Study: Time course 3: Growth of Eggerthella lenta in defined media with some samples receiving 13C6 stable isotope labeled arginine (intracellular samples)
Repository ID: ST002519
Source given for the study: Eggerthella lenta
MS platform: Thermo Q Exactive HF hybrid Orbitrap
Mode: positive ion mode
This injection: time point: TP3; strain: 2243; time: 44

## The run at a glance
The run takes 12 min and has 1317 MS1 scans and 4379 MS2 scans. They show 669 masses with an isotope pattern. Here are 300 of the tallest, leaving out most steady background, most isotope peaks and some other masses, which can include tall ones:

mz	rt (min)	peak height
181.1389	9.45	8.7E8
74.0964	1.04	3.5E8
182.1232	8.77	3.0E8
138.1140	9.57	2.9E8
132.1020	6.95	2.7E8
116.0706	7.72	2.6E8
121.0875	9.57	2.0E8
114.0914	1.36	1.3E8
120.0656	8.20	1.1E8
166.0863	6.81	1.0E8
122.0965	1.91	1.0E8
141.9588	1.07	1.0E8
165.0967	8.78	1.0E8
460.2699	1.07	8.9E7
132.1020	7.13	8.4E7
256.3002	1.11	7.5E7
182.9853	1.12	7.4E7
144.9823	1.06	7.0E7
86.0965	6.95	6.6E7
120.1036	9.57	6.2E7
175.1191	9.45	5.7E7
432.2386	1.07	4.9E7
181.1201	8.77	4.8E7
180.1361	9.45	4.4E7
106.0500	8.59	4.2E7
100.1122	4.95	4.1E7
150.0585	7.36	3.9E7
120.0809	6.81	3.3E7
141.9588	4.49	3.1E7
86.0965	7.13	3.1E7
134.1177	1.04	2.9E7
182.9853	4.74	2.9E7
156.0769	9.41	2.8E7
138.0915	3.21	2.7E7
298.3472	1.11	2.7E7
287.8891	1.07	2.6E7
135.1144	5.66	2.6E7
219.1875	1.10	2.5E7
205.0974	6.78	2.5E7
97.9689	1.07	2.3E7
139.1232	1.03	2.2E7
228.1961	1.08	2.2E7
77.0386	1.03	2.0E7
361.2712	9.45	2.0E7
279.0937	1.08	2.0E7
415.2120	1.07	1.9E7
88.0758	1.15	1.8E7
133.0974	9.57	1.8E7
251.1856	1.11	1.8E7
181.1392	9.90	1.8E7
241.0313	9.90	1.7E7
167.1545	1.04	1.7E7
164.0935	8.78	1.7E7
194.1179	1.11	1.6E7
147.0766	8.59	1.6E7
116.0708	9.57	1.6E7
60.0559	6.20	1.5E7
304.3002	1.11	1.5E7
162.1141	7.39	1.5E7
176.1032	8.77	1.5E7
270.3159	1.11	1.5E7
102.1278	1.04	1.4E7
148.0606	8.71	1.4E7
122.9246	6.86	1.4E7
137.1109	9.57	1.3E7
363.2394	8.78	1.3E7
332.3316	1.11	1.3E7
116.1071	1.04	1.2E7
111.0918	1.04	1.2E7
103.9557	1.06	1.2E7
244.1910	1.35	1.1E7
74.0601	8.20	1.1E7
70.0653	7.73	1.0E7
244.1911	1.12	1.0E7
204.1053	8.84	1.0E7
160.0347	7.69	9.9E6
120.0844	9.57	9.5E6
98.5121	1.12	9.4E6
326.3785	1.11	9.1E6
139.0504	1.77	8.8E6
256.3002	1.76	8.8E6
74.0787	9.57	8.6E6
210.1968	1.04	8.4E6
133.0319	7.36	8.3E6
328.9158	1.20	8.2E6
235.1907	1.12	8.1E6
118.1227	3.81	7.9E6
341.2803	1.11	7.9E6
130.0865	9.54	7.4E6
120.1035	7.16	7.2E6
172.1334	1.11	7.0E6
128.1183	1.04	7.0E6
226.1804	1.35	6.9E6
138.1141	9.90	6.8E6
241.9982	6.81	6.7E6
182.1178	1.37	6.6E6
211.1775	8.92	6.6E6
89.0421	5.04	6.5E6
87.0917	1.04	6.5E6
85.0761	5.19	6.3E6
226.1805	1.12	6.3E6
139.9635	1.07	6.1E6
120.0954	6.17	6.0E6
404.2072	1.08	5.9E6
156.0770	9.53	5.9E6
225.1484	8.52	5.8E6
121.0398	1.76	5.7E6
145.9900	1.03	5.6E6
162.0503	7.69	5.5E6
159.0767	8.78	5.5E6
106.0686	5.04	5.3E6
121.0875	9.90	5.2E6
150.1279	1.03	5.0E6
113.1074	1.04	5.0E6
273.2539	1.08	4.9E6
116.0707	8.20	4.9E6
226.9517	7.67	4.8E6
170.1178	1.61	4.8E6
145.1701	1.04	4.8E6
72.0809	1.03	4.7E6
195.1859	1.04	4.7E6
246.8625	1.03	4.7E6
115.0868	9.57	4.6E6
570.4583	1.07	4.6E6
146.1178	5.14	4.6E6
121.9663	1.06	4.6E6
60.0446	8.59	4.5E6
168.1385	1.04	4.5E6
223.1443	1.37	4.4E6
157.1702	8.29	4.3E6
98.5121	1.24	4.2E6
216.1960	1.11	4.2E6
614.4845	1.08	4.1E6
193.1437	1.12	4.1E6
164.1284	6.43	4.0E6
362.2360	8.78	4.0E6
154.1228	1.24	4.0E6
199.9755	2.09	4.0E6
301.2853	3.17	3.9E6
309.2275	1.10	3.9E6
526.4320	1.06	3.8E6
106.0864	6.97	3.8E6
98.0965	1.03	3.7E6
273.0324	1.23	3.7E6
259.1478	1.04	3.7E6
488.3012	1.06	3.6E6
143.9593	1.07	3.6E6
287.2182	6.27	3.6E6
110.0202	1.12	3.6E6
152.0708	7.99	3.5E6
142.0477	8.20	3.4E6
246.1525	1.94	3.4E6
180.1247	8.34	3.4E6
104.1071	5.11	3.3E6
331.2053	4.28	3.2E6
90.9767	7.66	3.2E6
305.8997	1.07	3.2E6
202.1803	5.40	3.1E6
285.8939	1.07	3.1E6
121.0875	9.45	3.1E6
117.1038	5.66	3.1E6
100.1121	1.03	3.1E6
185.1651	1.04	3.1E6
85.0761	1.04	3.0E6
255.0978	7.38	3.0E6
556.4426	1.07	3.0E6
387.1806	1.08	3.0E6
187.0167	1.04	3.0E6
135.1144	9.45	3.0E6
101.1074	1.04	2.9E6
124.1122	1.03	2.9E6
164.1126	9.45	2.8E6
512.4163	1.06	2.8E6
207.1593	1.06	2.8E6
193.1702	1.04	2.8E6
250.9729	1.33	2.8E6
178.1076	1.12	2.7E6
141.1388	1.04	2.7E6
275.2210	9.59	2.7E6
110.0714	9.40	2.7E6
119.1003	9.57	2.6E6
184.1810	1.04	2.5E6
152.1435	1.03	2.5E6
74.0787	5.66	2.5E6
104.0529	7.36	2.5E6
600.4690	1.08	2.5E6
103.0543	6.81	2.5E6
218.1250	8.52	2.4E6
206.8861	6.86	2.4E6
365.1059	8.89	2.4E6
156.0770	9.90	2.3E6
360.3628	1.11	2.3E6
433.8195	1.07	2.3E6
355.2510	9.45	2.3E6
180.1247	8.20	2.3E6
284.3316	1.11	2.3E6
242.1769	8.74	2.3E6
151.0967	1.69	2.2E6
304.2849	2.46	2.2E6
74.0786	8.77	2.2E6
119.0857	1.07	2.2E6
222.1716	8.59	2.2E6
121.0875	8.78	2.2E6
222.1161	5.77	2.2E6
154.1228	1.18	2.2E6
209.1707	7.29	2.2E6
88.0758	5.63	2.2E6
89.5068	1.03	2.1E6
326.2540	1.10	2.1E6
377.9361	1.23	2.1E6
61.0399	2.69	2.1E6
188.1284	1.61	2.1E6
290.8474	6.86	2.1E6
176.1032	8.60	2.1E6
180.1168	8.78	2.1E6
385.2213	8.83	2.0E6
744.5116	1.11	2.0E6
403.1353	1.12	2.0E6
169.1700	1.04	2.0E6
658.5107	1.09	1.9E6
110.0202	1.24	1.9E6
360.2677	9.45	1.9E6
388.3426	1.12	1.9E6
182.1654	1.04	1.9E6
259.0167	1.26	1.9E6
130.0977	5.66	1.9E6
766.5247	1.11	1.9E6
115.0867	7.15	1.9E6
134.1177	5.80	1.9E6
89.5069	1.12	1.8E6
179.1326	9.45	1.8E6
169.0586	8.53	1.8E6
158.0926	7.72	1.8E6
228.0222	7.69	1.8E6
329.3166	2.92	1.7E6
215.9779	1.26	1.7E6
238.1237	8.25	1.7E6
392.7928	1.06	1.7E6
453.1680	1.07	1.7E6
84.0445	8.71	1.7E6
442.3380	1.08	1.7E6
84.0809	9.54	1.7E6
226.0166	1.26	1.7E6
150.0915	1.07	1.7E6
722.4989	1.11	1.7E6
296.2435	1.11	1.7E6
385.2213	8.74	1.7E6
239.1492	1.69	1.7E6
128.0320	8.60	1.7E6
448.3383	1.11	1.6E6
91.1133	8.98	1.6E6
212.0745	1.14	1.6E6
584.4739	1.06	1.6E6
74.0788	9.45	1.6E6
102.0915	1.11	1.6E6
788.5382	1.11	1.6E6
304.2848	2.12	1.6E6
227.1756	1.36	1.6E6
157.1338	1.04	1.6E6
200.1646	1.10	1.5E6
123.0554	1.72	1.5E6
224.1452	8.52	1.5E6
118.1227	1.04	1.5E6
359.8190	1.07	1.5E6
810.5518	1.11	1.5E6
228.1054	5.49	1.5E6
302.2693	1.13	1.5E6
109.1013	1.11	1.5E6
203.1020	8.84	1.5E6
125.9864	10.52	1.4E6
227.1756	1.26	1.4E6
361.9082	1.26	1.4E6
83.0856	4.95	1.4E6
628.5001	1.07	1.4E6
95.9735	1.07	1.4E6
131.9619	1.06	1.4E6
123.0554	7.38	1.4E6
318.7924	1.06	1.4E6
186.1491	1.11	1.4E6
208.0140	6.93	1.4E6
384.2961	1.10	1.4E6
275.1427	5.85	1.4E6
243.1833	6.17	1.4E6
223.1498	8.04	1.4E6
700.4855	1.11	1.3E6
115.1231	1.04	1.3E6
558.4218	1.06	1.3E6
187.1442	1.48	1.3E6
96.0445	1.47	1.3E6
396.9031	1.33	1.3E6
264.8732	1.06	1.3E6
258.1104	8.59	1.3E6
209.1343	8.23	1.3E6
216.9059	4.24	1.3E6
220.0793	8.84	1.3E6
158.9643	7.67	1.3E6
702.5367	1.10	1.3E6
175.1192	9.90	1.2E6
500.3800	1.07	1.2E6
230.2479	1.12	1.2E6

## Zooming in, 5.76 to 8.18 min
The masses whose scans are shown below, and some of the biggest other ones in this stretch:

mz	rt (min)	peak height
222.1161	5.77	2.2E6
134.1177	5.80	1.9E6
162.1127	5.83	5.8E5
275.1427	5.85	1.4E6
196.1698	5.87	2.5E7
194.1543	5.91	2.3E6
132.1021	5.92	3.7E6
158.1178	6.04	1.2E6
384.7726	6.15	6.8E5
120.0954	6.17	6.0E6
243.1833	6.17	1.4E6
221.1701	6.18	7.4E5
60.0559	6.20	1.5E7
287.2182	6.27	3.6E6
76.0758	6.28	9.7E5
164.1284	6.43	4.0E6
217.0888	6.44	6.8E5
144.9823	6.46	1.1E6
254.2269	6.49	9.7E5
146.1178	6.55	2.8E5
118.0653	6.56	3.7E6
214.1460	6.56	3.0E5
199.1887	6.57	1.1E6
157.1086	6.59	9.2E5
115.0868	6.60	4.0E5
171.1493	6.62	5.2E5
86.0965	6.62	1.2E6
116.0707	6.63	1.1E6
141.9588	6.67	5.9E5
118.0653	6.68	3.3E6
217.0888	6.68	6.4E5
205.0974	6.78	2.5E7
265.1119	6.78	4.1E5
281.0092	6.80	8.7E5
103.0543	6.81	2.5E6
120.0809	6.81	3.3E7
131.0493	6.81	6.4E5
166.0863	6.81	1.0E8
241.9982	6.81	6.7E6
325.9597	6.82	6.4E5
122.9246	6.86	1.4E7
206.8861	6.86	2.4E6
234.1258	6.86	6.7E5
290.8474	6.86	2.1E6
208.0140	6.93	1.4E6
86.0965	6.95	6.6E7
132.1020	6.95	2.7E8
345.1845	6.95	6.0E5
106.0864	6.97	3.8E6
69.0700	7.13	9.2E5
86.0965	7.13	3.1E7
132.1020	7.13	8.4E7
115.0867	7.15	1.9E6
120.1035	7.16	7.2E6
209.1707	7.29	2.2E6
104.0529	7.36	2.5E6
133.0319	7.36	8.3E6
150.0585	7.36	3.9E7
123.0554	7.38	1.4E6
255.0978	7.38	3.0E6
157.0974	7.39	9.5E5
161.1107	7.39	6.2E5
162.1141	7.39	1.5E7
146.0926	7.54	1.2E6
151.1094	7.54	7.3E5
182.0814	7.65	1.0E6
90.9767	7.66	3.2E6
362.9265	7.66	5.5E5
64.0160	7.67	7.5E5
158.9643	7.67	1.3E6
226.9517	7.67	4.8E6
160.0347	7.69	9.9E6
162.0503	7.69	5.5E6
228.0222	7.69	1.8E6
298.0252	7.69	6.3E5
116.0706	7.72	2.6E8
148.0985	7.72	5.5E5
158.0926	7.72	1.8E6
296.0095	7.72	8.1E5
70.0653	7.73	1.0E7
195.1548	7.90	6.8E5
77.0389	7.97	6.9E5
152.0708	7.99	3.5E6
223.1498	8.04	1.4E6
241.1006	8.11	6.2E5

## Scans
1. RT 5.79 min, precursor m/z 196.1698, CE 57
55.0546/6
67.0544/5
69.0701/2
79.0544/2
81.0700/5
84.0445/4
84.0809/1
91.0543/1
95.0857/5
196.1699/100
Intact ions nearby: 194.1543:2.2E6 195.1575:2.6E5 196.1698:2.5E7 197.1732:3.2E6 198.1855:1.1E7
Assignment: Ion C12H22NO+, likely [M+H]+ of C12H21NO; structure open.
Structure candidates for C12H21NO [M+H]+, most likely first:
  5-[(E)-oct-1-enyl]pyrrolidin-2-one, CCCCCCC=CC1CCC(=O)N1 16%
  none of these 84%
Peak formulas, by exact mass:
  196.1699: C12H22NO+ (precursor)
  95.0857: C7H11+
  91.0543: C7H7+
  84.0809: C5H10N+
  84.0445: C4H6NO+
  81.0700: C6H9+
  79.0544: C6H7+
  69.0701: C5H9+
  67.0544: C5H7+
  55.0546: C4H7+

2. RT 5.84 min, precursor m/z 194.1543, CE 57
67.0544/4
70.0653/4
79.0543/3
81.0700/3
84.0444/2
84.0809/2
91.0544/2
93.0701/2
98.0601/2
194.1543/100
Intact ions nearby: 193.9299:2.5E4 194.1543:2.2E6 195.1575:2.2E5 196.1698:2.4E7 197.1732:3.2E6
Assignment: Ion C12H20NO+, likely [M+H]+ of C12H19NO; structure open.
Structure candidates for C12H19NO [M+H]+, most likely first:
  1-azatricyclo[7.3.1.05,13]tridecan-2-one, O=C1CCC2CCCC3CCCN1C32 15%
  4-methyl-9-azatricyclo[7.3.0.03,5]dodecan-8-one, CC1C2CCC(=O)N3CCCC3CC12 6%
  C=CCC1CCCC(=O)N2CCCC12 5%
  none of these 74%
Peak formulas, by exact mass:
  194.1543: C12H20NO+ (precursor)
  98.0601: C5H8NO+
  93.0701: C7H9+
  91.0544: C7H7+
  84.0809: C5H10N+
  84.0444: C4H6NO+
  81.0700: C6H9+
  79.0543: C6H7+
  70.0653: C4H8N+
  67.0544: C5H7+

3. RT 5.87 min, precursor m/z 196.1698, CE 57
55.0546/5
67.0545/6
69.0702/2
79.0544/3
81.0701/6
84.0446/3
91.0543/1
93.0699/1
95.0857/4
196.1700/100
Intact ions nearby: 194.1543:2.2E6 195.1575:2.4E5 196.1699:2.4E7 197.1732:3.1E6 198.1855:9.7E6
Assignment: Ion C12H22NO+, likely [M+H]+ of C12H21NO; structure open.
Structure candidates for C12H21NO [M+H]+, most likely first:
  5-[(E)-oct-1-enyl]pyrrolidin-2-one, CCCCCCC=CC1CCC(=O)N1 16%
  none of these 84%
Peak formulas, by exact mass:
  196.1700: C12H22NO+ (precursor)
  95.0857: C7H11+
  93.0699: C7H9+
  91.0543: C7H7+
  84.0446: C4H6NO+
  81.0701: C6H9+
  79.0544: C6H7+
  69.0702: C5H9+
  67.0545: C5H7+
  55.0546: C4H7+

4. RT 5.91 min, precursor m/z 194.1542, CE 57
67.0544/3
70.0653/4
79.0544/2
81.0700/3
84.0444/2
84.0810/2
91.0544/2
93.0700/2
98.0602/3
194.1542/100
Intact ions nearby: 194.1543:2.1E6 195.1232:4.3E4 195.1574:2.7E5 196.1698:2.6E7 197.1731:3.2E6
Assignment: Ion C12H20NO+, likely [M+H]+ of C12H19NO; structure open.
Structure candidates for C12H19NO [M+H]+, most likely first:
  1-azatricyclo[7.3.1.05,13]tridecan-2-one, O=C1CCC2CCCC3CCCN1C32 15%
  4-methyl-9-azatricyclo[7.3.0.03,5]dodecan-8-one, CC1C2CCC(=O)N3CCCC3CC12 6%
  C=CCC1CCCC(=O)N2CCCC12 5%
  none of these 74%
Peak formulas, by exact mass:
  194.1542: C12H20NO+ (precursor)
  98.0602: C5H8NO+
  93.0700: C7H9+
  91.0544: C7H7+
  84.0810: C5H10N+
  84.0444: C4H6NO+
  81.0700: C6H9+
  79.0544: C6H7+
  70.0653: C4H8N+
  67.0544: C5H7+

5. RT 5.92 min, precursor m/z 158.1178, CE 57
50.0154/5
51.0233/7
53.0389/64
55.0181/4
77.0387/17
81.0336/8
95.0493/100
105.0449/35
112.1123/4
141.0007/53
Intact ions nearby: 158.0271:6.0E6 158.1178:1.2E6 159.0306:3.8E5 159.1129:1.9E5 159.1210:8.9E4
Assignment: Ion formula C8H16NO2+; adduct and structure open.
Peak formulas, by exact mass:
  112.1123: C7H14N+
  95.0493: C6H7O+
  81.0336: C5H5O+
  77.0387: C6H5+
  53.0389: C4H5+
  51.0233: C4H3+

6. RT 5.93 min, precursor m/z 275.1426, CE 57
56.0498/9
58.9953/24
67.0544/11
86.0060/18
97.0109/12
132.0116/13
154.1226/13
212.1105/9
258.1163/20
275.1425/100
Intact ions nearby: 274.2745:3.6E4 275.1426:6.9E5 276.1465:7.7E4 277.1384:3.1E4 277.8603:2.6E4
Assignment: Ion C12H23N2O3S+, likely [M+H]+ of C12H22N2O3S; structure open.
Structure candidates for C12H22N2O3S [M+H]+, most likely first:
  NC(=O)CCCCCCCC1NC(C(=O)O)CS1 (in silico) 13%
  none of these 87%
Peak formulas, by exact mass:
  275.1425: C12H23N2O3S+ (precursor)
  258.1163: C12H20NO3S+
  212.1105: C11H18NOS+
  154.1226: C9H16NO+
  132.0116: C4H6NO2S+
  97.0109: C5H5S+
  86.0060: C3H4NS+
  67.0544: C5H7+
  58.9953: C2H3S+
  56.0498: C3H6N+

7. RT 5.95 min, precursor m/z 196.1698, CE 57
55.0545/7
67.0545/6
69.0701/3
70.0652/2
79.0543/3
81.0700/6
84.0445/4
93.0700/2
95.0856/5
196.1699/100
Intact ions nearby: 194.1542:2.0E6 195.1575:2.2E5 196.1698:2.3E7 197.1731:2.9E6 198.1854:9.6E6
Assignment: Ion C12H22NO+, likely [M+H]+ of C12H21NO; structure open.
Structure candidates for C12H21NO [M+H]+, most likely first:
  5-[(E)-oct-1-enyl]pyrrolidin-2-one, CCCCCCC=CC1CCC(=O)N1 17%
  none of these 83%
Peak formulas, by exact mass:
  196.1699: C12H22NO+ (precursor)
  95.0856: C7H11+
  93.0700: C7H9+
  84.0445: C4H6NO+
  81.0700: C6H9+
  79.0543: C6H7+
  70.0652: C4H8N+
  69.0701: C5H9+
  67.0545: C5H7+
  55.0545: C4H7+

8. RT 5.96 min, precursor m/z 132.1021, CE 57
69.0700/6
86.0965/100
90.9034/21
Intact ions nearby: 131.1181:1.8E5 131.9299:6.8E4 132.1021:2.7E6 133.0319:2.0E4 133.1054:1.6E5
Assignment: Ion C6H14NO2+, likely [M+H]+ of C6H13NO2; structure open.
Structure candidates for C6H13NO2 [M+H]+, most likely first:
  Norleucine, CCCCC(N)C(=O)O 27%
  Leucine, CC(C)CC(N)C(=O)O 8%
  none of these 65%
Peak formulas, by exact mass:
  86.0965: C5H12N+
  69.0700: C5H9+

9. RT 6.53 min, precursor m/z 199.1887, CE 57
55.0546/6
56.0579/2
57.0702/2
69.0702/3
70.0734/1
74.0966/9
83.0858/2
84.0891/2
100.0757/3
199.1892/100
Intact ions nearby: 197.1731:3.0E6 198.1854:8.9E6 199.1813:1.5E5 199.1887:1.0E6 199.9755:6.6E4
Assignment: Low-mass fragments fit 74.0966 C4H12N+. Formula: undetermined. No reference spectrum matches.

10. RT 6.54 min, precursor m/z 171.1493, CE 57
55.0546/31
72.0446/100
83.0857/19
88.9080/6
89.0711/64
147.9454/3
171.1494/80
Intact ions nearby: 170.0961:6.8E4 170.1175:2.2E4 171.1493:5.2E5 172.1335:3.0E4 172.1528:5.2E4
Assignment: [M+H]+ of C9H18N2O; best candidate, uncertain: 3-Cyclohexyl-1,1-dimethylurea, CN(C)C(=O)NC1CCCCC1.
Structure candidates for C9H18N2O [M+H]+, most likely first:
  3-Cyclohexyl-1,1-dimethylurea, CN(C)C(=O)NC1CCCCC1 59%
  none of these 41%
Peak formulas, by exact mass:
  171.1494: C9H19N2O+ (precursor)
  89.0711: C3H9N2O+
  83.0857: C6H11+
  72.0446: C3H6NO+
  55.0546: C4H7+

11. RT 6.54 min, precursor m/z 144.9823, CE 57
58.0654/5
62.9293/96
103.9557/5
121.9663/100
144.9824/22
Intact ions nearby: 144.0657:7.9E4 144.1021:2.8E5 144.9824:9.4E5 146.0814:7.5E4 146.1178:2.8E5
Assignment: Reads as inorganic or metal-containing ion.

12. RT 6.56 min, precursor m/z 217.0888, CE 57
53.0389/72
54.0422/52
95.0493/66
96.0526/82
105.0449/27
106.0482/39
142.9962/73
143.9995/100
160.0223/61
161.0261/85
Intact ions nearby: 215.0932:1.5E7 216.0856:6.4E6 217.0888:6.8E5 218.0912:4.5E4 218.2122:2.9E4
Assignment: Likely magnesium adduct ion: MgC4H16N3O4Na+.

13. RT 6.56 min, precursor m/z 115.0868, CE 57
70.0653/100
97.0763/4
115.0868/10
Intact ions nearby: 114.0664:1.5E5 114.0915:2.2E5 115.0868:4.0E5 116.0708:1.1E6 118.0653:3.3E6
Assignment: Ion formula C5H11N2O+; adduct and structure open.
Peak formulas, by exact mass:
  115.0868: C5H11N2O+ (precursor)
  97.0763: C5H9N2+
  70.0653: C4H8N+

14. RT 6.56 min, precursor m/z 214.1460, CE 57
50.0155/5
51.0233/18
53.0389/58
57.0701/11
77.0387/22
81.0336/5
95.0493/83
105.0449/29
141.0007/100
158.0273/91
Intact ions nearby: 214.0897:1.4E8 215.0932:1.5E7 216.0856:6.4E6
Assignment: Low-mass fragments fit 57.0701 C4H9+, 53.0389 C4H5+, 51.0233 C4H3+. Formula: undetermined. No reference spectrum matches. The spectrum may be mixed.

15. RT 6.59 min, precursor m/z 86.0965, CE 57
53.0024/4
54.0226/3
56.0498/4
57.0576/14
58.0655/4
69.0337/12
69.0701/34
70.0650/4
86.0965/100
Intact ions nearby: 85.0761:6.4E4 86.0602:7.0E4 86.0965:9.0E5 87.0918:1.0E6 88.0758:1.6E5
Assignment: Ion C5H12N+, likely [M+H]+ of C5H11N; structure open.
Structure candidates for C5H11N [M+H]+, most likely first:
  pentan-2-imine, CCCC(C)=N 7%
  Piperidine, C1CCNCC1 7%
  none of these 86%
Peak formulas, by exact mass:
  86.0965: C5H12N+ (precursor)
  70.0650: C4H8N+
  69.0701: C5H9+
  58.0655: C3H8N+
  56.0498: C3H6N+

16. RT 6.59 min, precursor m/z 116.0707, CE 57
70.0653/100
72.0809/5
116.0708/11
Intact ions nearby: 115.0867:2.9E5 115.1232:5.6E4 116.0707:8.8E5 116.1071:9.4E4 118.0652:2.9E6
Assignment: Ion C5H10NO2+, likely [M+H]+ of C5H9NO2; structure open.
Structure candidates for C5H9NO2 [M+H]+, most likely first:
  Proline, O=C(O)C1CCCN1 32%
  none of these 68%
Peak formulas, by exact mass:
  116.0708: C5H10NO2+ (precursor)
  72.0809: C4H10N+
  70.0653: C4H8N+

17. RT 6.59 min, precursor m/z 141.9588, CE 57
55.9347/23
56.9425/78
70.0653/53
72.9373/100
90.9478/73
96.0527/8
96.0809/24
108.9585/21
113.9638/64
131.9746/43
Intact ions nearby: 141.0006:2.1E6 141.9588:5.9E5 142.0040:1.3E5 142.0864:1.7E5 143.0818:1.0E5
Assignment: Reads as inorganic or metal-containing ion.

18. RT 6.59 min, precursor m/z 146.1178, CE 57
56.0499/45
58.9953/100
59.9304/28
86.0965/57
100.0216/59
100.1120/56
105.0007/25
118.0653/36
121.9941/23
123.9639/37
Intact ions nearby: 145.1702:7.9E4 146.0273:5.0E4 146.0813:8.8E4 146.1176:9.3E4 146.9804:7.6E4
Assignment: Ion formula C7H16NO2+; adduct and structure open. Much of the strong signal is not assigned to this ion. The spectrum may be mixed.

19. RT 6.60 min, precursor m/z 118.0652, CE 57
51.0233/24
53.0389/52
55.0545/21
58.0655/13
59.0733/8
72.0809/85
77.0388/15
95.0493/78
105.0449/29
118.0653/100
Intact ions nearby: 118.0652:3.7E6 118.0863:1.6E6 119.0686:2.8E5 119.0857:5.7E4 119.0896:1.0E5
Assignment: Ion formula C8H8N+; adduct and structure open.

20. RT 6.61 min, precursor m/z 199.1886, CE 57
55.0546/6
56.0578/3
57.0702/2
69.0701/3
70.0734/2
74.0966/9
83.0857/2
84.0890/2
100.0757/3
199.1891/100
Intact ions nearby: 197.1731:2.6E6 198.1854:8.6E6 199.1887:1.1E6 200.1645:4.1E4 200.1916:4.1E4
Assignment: Low-mass fragments fit 74.0966 C4H12N+. Formula: undetermined. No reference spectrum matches.

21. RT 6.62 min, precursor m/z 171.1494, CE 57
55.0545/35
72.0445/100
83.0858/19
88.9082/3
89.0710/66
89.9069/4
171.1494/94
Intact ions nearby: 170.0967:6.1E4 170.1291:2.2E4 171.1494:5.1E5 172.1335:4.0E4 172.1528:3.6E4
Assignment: [M+H]+ of C9H18N2O; best candidate, uncertain: 3-Cyclohexyl-1,1-dimethylurea, CN(C)C(=O)NC1CCCCC1.
Structure candidates for C9H18N2O [M+H]+, most likely first:
  3-Cyclohexyl-1,1-dimethylurea, CN(C)C(=O)NC1CCCCC1 59%
  none of these 41%
Peak formulas, by exact mass:
  171.1494: C9H19N2O+ (precursor)
  89.0710: C3H9N2O+
  83.0858: C6H11+
  72.0445: C3H6NO+
  55.0545: C4H7+

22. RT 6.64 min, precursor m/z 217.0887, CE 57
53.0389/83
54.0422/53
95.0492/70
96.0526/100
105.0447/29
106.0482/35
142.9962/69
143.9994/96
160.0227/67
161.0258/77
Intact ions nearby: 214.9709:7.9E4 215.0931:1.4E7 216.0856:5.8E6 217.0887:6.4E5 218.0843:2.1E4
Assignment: Likely magnesium adduct ion: MgC4H16N3O4Na+.

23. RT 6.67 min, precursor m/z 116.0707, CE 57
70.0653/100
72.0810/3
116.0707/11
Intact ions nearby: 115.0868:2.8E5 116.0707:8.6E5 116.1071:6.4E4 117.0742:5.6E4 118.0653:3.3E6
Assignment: Ion C5H10NO2+, likely [M+H]+ of C5H9NO2; structure open. Class: Carboxylic acids and derivatives.
Structure candidates for C5H9NO2 [M+H]+, most likely first:
  Proline, O=C(O)C1CCCN1 32%
  Allylglycine, C=CCC(N)C(=O)O 3%
  none of these 65%
Peak formulas, by exact mass:
  116.0707: C5H10NO2+ (precursor)
  70.0653: C4H8N+

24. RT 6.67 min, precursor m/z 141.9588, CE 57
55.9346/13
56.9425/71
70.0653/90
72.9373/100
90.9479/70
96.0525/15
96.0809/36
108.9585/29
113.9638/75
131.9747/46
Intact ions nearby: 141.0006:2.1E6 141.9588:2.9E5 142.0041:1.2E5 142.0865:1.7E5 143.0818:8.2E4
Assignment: Reads as inorganic or metal-containing ion. The spectrum may be mixed.

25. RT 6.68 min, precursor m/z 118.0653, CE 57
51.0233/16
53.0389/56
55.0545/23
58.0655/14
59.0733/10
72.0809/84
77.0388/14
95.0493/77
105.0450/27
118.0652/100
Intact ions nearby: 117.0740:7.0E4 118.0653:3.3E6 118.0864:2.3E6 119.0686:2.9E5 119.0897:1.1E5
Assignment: Ion formula C8H8N+; adduct and structure open.

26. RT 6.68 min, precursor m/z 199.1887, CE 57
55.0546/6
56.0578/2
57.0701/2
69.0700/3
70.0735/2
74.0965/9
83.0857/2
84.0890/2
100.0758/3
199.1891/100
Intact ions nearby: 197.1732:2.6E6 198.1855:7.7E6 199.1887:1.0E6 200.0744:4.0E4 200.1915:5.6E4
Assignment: Low-mass fragments fit 74.0965 C4H12N+. Formula: undetermined. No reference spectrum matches.

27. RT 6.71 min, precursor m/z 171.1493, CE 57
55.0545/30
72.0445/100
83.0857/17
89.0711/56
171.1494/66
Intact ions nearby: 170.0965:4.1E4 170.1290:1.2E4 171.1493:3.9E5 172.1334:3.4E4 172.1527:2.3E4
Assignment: Ion C9H19N2O+, likely [M+H]+ of C9H18N2O; structure open.
Structure candidates for C9H18N2O [M+H]+, most likely first:
  3-Cyclohexyl-1,1-dimethylurea, CN(C)C(=O)NC1CCCCC1 28%
  none of these 72%
Peak formulas, by exact mass:
  171.1494: C9H19N2O+ (precursor)
  89.0711: C3H9N2O+
  83.0857: C6H11+
  72.0445: C3H6NO+
  55.0545: C4H7+

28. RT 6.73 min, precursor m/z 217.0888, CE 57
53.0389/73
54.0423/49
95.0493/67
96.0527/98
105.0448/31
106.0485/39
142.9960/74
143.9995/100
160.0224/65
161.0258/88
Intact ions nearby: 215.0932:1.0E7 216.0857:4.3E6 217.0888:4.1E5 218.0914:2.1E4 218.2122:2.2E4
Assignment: Likely magnesium adduct ion: MgC4H16N3O4Na+.

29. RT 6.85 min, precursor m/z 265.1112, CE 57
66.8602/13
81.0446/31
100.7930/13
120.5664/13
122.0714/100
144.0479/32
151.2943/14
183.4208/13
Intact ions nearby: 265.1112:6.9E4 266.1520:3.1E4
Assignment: Ion formula C12H17N4OS+; adduct and structure open.
Peak formulas, by exact mass:
  144.0479: C6H10NOS+
  122.0714: C6H8N3+
  81.0446: C4H5N2+

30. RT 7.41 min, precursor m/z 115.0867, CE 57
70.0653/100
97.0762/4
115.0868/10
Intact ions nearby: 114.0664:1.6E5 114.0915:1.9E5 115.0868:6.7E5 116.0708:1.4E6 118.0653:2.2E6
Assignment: Ion formula C5H11N2O+; adduct and structure open.
Structure candidates, most likely first:
  3-aminopiperidin-2-one, NC1CCCNC1=O as [M+H]+ 34%
  Ornithine, NCCCC(N)C(=O)O as [M+H-H2O]+ 28%
  prolinamide, NC(=O)C1CCCN1 as [M+H]+ 7%
  none of these 31%
Peak formulas, by exact mass:
  115.0868: C5H11N2O+ (precursor)
  97.0762: C5H9N2+
  70.0653: C4H8N+

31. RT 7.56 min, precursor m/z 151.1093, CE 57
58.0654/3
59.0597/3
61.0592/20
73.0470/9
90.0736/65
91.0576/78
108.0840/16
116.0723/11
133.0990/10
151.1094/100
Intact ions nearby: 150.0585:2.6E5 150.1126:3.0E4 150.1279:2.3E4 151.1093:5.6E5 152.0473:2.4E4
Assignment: Mass differences fit H2O to 133.0990, H2O + NH3 to 116.0723. Formula: undetermined. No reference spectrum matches.

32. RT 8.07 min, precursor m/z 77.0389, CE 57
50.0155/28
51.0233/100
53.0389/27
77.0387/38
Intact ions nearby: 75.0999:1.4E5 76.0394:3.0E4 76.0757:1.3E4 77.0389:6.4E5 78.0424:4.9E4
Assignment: Tentative composition C6H5+. Possibly formed in the source.
Peak formulas, by exact mass:
  77.0387: C6H5+ (precursor)
  51.0233: C4H3+
  50.0155: C4H2+•

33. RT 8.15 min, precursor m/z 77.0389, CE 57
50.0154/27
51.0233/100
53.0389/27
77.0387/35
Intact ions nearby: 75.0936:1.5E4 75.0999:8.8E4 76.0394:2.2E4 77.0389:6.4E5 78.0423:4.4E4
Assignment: Tentative composition C6H5+. Possibly formed in the source.
Peak formulas, by exact mass:
  77.0387: C6H5+ (precursor)
  51.0233: C4H3+
  50.0154: C4H2+•

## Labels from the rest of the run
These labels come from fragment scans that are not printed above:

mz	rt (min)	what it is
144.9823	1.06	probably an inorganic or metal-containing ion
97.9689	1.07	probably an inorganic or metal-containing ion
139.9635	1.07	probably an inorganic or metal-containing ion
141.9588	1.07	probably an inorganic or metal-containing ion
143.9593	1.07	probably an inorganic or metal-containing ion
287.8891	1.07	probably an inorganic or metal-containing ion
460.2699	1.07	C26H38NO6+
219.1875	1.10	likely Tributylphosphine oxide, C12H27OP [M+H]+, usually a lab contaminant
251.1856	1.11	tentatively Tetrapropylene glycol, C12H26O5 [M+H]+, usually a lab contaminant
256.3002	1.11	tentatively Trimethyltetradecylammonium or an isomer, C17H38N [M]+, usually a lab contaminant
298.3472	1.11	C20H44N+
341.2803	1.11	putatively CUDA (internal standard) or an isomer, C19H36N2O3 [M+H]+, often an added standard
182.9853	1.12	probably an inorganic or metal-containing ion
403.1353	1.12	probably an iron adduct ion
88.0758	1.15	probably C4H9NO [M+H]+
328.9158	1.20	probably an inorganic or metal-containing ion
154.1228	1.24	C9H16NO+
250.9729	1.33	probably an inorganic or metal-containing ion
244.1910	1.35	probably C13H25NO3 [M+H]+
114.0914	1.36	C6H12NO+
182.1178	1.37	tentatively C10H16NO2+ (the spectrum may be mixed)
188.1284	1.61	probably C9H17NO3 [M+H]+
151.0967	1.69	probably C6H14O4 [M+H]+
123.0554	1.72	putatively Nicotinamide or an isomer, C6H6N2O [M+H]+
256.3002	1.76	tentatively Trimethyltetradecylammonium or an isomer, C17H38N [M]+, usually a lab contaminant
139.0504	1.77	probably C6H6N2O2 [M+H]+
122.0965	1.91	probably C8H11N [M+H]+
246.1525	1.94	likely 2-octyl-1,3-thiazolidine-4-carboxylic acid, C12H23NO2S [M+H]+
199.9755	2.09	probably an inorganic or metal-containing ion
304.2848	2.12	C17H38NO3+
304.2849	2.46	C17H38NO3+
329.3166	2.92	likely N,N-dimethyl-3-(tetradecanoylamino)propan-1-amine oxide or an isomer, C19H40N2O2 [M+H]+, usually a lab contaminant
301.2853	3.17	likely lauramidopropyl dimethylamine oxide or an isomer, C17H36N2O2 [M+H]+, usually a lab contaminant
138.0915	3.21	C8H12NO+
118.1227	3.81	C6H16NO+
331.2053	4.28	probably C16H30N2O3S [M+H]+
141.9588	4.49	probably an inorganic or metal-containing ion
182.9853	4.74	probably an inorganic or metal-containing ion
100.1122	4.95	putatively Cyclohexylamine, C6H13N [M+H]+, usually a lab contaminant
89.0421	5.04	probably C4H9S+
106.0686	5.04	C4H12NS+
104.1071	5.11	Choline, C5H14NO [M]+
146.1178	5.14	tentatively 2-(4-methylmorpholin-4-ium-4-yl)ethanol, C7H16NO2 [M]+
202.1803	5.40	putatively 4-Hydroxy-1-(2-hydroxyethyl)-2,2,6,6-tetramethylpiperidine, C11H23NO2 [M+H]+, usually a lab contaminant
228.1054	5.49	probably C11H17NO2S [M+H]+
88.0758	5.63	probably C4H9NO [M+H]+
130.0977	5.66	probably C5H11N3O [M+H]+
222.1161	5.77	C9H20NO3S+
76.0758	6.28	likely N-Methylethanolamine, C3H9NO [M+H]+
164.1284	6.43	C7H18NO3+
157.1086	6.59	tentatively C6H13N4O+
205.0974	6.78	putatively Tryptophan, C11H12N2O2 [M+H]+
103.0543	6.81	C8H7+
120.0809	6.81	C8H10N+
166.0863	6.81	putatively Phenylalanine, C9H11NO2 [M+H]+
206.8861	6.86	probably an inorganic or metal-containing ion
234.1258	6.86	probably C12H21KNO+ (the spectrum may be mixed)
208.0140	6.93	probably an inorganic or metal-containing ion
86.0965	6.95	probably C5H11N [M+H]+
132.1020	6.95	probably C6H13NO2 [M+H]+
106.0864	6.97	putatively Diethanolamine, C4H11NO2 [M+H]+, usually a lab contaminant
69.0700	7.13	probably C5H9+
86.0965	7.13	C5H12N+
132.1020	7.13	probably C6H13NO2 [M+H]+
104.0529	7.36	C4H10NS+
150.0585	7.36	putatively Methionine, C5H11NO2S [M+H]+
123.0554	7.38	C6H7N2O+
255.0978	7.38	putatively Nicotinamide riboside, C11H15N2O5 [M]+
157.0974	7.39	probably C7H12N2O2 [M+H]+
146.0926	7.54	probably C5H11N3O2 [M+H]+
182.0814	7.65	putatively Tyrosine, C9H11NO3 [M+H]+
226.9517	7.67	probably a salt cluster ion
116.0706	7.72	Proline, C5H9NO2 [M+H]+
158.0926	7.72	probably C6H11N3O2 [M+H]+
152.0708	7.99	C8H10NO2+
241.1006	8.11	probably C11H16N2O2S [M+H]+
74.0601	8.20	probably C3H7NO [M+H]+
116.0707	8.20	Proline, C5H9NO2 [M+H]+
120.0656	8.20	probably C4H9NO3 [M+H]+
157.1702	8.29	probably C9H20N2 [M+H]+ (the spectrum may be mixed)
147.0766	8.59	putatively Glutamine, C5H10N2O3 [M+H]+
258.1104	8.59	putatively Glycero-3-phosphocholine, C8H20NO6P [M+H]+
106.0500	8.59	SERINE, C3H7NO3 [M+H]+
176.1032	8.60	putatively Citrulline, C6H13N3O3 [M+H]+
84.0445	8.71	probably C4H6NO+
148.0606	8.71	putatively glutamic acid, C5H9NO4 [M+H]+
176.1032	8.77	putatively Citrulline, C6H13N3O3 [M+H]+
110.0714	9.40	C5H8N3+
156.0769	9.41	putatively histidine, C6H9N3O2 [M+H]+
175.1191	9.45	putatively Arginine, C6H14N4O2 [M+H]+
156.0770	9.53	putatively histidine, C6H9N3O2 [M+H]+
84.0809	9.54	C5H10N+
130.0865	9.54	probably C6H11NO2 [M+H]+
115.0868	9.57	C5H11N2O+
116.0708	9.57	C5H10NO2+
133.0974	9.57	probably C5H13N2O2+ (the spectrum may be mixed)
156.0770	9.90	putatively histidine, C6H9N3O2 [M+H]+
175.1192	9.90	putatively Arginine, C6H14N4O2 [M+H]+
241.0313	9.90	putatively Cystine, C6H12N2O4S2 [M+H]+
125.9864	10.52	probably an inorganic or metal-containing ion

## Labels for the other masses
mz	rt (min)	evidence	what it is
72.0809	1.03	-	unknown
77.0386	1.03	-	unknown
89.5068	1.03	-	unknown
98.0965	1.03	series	probably an ethoxylated polymer, in a series with steps of C2H4O
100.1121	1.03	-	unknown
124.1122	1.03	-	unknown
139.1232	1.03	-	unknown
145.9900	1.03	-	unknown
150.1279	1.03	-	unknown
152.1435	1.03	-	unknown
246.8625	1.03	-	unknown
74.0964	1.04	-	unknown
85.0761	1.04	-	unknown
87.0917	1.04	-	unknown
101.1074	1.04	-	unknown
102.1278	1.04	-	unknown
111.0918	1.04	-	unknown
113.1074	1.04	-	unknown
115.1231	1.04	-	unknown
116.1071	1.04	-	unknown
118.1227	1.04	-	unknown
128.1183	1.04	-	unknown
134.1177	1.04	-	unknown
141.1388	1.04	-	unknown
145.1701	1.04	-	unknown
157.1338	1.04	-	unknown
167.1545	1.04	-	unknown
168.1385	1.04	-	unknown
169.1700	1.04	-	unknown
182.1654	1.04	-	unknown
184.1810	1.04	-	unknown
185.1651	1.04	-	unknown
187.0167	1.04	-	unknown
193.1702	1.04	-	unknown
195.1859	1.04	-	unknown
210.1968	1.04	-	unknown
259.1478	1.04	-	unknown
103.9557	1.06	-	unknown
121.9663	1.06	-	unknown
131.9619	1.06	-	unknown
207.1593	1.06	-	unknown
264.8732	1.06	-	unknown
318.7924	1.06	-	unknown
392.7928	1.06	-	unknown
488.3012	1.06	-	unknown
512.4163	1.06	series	probably an ethoxylated polymer, in a series with steps of C2H4O
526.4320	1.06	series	probably an ethoxylated polymer, in a series with steps of C2H4O
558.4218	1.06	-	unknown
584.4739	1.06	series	probably an ethoxylated polymer, in a series with steps of C2H4O
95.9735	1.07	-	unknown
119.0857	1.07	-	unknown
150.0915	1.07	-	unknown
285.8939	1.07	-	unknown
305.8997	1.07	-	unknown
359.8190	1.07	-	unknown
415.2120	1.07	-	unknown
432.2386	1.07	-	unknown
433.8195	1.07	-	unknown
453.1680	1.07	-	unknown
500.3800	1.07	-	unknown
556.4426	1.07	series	probably an ethoxylated polymer, in a series with steps of C2H4O
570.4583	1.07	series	probably an ethoxylated polymer, in a series with steps of C2H4O
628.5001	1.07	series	probably an ethoxylated polymer, in a series with steps of C2H4O
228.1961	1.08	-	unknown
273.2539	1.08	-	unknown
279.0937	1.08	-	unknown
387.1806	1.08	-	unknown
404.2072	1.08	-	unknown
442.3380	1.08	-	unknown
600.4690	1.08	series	probably an ethoxylated polymer, in a series with steps of C2H4O
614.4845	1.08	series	probably an ethoxylated polymer, in a series with steps of C2H4O
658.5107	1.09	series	probably an ethoxylated polymer, in a series with steps of C2H4O
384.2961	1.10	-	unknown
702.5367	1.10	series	probably an ethoxylated polymer, in a series with steps of C2H4O
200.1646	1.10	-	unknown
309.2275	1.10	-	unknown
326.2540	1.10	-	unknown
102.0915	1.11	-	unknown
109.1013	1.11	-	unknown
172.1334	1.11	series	probably an ethoxylated polymer, in a series with steps of C2H4O
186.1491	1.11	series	probably an ethoxylated polymer, in a series with steps of C2H4O
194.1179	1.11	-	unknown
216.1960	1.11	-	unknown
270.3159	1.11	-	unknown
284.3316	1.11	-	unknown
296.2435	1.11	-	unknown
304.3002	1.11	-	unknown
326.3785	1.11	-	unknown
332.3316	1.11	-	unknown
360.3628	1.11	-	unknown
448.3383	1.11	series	probably an ethoxylated polymer, in a series with steps of C2H4O
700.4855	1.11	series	probably an ethoxylated polymer, in a series with steps of C2H4O
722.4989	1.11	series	probably an ethoxylated polymer, in a series with steps of C2H4O
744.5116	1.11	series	probably an ethoxylated polymer, in a series with steps of C2H4O
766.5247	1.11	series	probably an ethoxylated polymer, in a series with steps of C2H4O
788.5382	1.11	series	probably an ethoxylated polymer, in a series with steps of C2H4O
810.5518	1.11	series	probably an ethoxylated polymer, in a series with steps of C2H4O
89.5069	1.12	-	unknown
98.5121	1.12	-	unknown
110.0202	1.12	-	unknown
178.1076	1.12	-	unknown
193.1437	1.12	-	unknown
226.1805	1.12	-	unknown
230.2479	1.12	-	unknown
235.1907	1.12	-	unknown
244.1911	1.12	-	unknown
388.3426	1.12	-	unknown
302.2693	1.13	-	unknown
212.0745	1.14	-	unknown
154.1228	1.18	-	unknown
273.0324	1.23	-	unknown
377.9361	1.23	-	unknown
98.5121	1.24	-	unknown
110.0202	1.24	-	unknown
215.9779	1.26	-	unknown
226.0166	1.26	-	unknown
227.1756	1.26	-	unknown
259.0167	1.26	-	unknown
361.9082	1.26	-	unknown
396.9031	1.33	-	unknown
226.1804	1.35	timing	probably [M+H-H2O]+ of the molecule that gives 244.1910 (C13H25NO3)
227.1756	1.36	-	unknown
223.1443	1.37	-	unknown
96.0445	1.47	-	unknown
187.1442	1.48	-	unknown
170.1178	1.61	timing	probably [M+H-H2O]+ of the molecule that gives 188.1284 (C9H17NO3)
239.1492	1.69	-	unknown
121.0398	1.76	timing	probably [M+H-H2O]+ of the molecule that gives 139.0504 (C6H6N2O2)
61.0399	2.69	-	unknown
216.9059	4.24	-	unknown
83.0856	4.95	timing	probably [M+H-NH3]+ of the molecule that gives 100.1122 (putatively Cyclohexylamine), usually a lab contaminant
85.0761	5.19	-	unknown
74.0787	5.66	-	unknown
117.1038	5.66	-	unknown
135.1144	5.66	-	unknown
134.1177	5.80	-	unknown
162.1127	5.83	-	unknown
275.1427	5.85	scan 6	probably C12H22N2O3S [M+H]+
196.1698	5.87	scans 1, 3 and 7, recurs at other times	probably C12H21NO [M+H]+ (perhaps background, or a peak's tail)
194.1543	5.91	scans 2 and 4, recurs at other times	probably C12H19NO [M+H]+ (perhaps background, or a peak's tail)
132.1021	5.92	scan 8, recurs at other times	probably C6H13NO2 [M+H]+ (perhaps background, or a peak's tail)
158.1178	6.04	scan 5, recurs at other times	C8H16NO2+ (perhaps background, or a peak's tail)
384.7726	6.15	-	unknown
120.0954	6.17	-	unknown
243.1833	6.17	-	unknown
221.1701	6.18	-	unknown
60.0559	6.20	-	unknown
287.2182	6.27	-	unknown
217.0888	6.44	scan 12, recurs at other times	probably a magnesium adduct ion (perhaps background, or a peak's tail)
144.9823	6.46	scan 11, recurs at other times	probably an inorganic or metal-containing ion (perhaps background, or a peak's tail)
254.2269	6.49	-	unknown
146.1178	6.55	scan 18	probably C7H16NO2+ (the spectrum may be mixed)
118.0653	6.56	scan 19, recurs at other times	probably C8H8N+ (perhaps background, or a peak's tail)
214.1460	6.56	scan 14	unknown
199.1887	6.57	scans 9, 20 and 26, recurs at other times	unknown (perhaps background, or a peak's tail)
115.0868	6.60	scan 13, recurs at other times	C5H11N2O+ (perhaps background, or a peak's tail)
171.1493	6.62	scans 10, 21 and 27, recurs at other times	tentatively 3-Cyclohexyl-1,1-dimethylurea, C9H18N2O [M+H]+ (perhaps background, or a peak's tail)
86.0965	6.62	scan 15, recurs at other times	probably C5H11N [M+H]+ (perhaps background, or a peak's tail)
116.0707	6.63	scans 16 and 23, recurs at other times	probably C5H9NO2 [M+H]+ (perhaps background, or a peak's tail)
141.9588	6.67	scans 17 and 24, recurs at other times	probably an inorganic or metal-containing ion (perhaps background, or a peak's tail)
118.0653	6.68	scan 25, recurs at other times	probably C8H8N+ (perhaps background, or a peak's tail)
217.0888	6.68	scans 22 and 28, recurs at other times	probably a magnesium adduct ion (perhaps background, or a peak's tail)
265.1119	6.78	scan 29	C12H17N4OS+
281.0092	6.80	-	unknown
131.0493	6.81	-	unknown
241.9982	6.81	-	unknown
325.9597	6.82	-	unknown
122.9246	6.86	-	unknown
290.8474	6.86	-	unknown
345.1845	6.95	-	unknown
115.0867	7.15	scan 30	C5H11N2O+
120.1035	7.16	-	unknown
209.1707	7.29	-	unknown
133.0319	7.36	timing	probably [M+H-NH3]+ of the molecule that gives 150.0585 (putatively Methionine)
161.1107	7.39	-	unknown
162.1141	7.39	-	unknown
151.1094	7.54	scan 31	unknown
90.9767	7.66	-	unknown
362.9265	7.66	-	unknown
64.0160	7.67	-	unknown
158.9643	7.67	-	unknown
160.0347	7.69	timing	probably [M+2Na-H]+ of the molecule that gives 116.0706 (Proline)
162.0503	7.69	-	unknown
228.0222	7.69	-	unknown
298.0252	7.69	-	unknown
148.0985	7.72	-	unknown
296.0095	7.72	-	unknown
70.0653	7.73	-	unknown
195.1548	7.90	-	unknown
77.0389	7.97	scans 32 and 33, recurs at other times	tentatively C6H5+ (perhaps background, or a peak's tail)
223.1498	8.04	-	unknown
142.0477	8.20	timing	probably [M+Na]+ of the molecule that gives 120.0656 (C4H9NO3)
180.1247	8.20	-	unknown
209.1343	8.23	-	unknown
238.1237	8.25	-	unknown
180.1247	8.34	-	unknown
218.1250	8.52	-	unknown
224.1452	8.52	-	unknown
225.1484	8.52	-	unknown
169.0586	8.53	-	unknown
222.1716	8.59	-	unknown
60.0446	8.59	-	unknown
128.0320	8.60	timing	probably [M+Na]+ of the molecule that gives 106.0500 (SERINE)
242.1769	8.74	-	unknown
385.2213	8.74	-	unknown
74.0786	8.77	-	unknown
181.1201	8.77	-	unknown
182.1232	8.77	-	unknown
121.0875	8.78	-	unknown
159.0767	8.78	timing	probably [M+H-NH3]+ of the molecule that gives 176.1032 (putatively Citrulline)
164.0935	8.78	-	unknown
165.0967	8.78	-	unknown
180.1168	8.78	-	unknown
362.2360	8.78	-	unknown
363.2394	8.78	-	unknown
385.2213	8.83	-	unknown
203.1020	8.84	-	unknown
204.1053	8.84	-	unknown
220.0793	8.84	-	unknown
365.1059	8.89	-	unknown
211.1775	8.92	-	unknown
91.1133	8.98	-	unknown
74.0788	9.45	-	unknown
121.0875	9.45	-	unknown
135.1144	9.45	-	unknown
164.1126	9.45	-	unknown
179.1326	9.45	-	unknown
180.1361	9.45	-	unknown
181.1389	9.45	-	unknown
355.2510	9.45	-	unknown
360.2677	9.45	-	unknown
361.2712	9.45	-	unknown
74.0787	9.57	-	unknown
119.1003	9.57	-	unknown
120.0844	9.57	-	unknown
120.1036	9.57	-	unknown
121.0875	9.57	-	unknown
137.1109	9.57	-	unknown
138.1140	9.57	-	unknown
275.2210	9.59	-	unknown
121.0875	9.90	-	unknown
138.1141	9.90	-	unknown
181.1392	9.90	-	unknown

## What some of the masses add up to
- At 1.35 min, 2 masses probably come from one molecule, C13H25NO3: 244.1910 [M+H]+ and 226.1804 [M+H-H2O]+.
- At 1.61 min, 2 masses probably come from one molecule, C9H17NO3: 188.1284 [M+H]+ and 170.1178 [M+H-H2O]+.
- At 1.77 min, 2 masses probably come from one molecule, C6H6N2O2: 139.0504 [M+H]+ and 121.0398 [M+H-H2O]+.
- At 4.95 min, 2 masses probably come from one molecule, putatively Cyclohexylamine (C6H13N), usually a lab contaminant: 100.1122 [M+H]+ and 83.0856 [M+H-NH3]+.
- At 7.36 min, 2 masses probably come from one molecule, putatively Methionine (C5H11NO2S): 150.0585 [M+H]+ and 133.0319 [M+H-NH3]+.
- At 7.72 min, 2 masses probably come from one molecule, Proline (C5H9NO2): 116.0706 [M+H]+ and 160.0347 [M+2Na-H]+.
- At 8.20 min, 2 masses probably come from one molecule, C4H9NO3: 120.0656 [M+H]+ and 142.0477 [M+Na]+.
- At 8.59 min, 2 masses probably come from one molecule, SERINE (C3H7NO3): 106.0500 [M+H]+ and 128.0320 [M+Na]+.
- At 8.77 min, 2 masses probably come from one molecule, putatively Citrulline (C6H13N3O3): 176.1032 [M+H]+ and 159.0767 [M+H-NH3]+.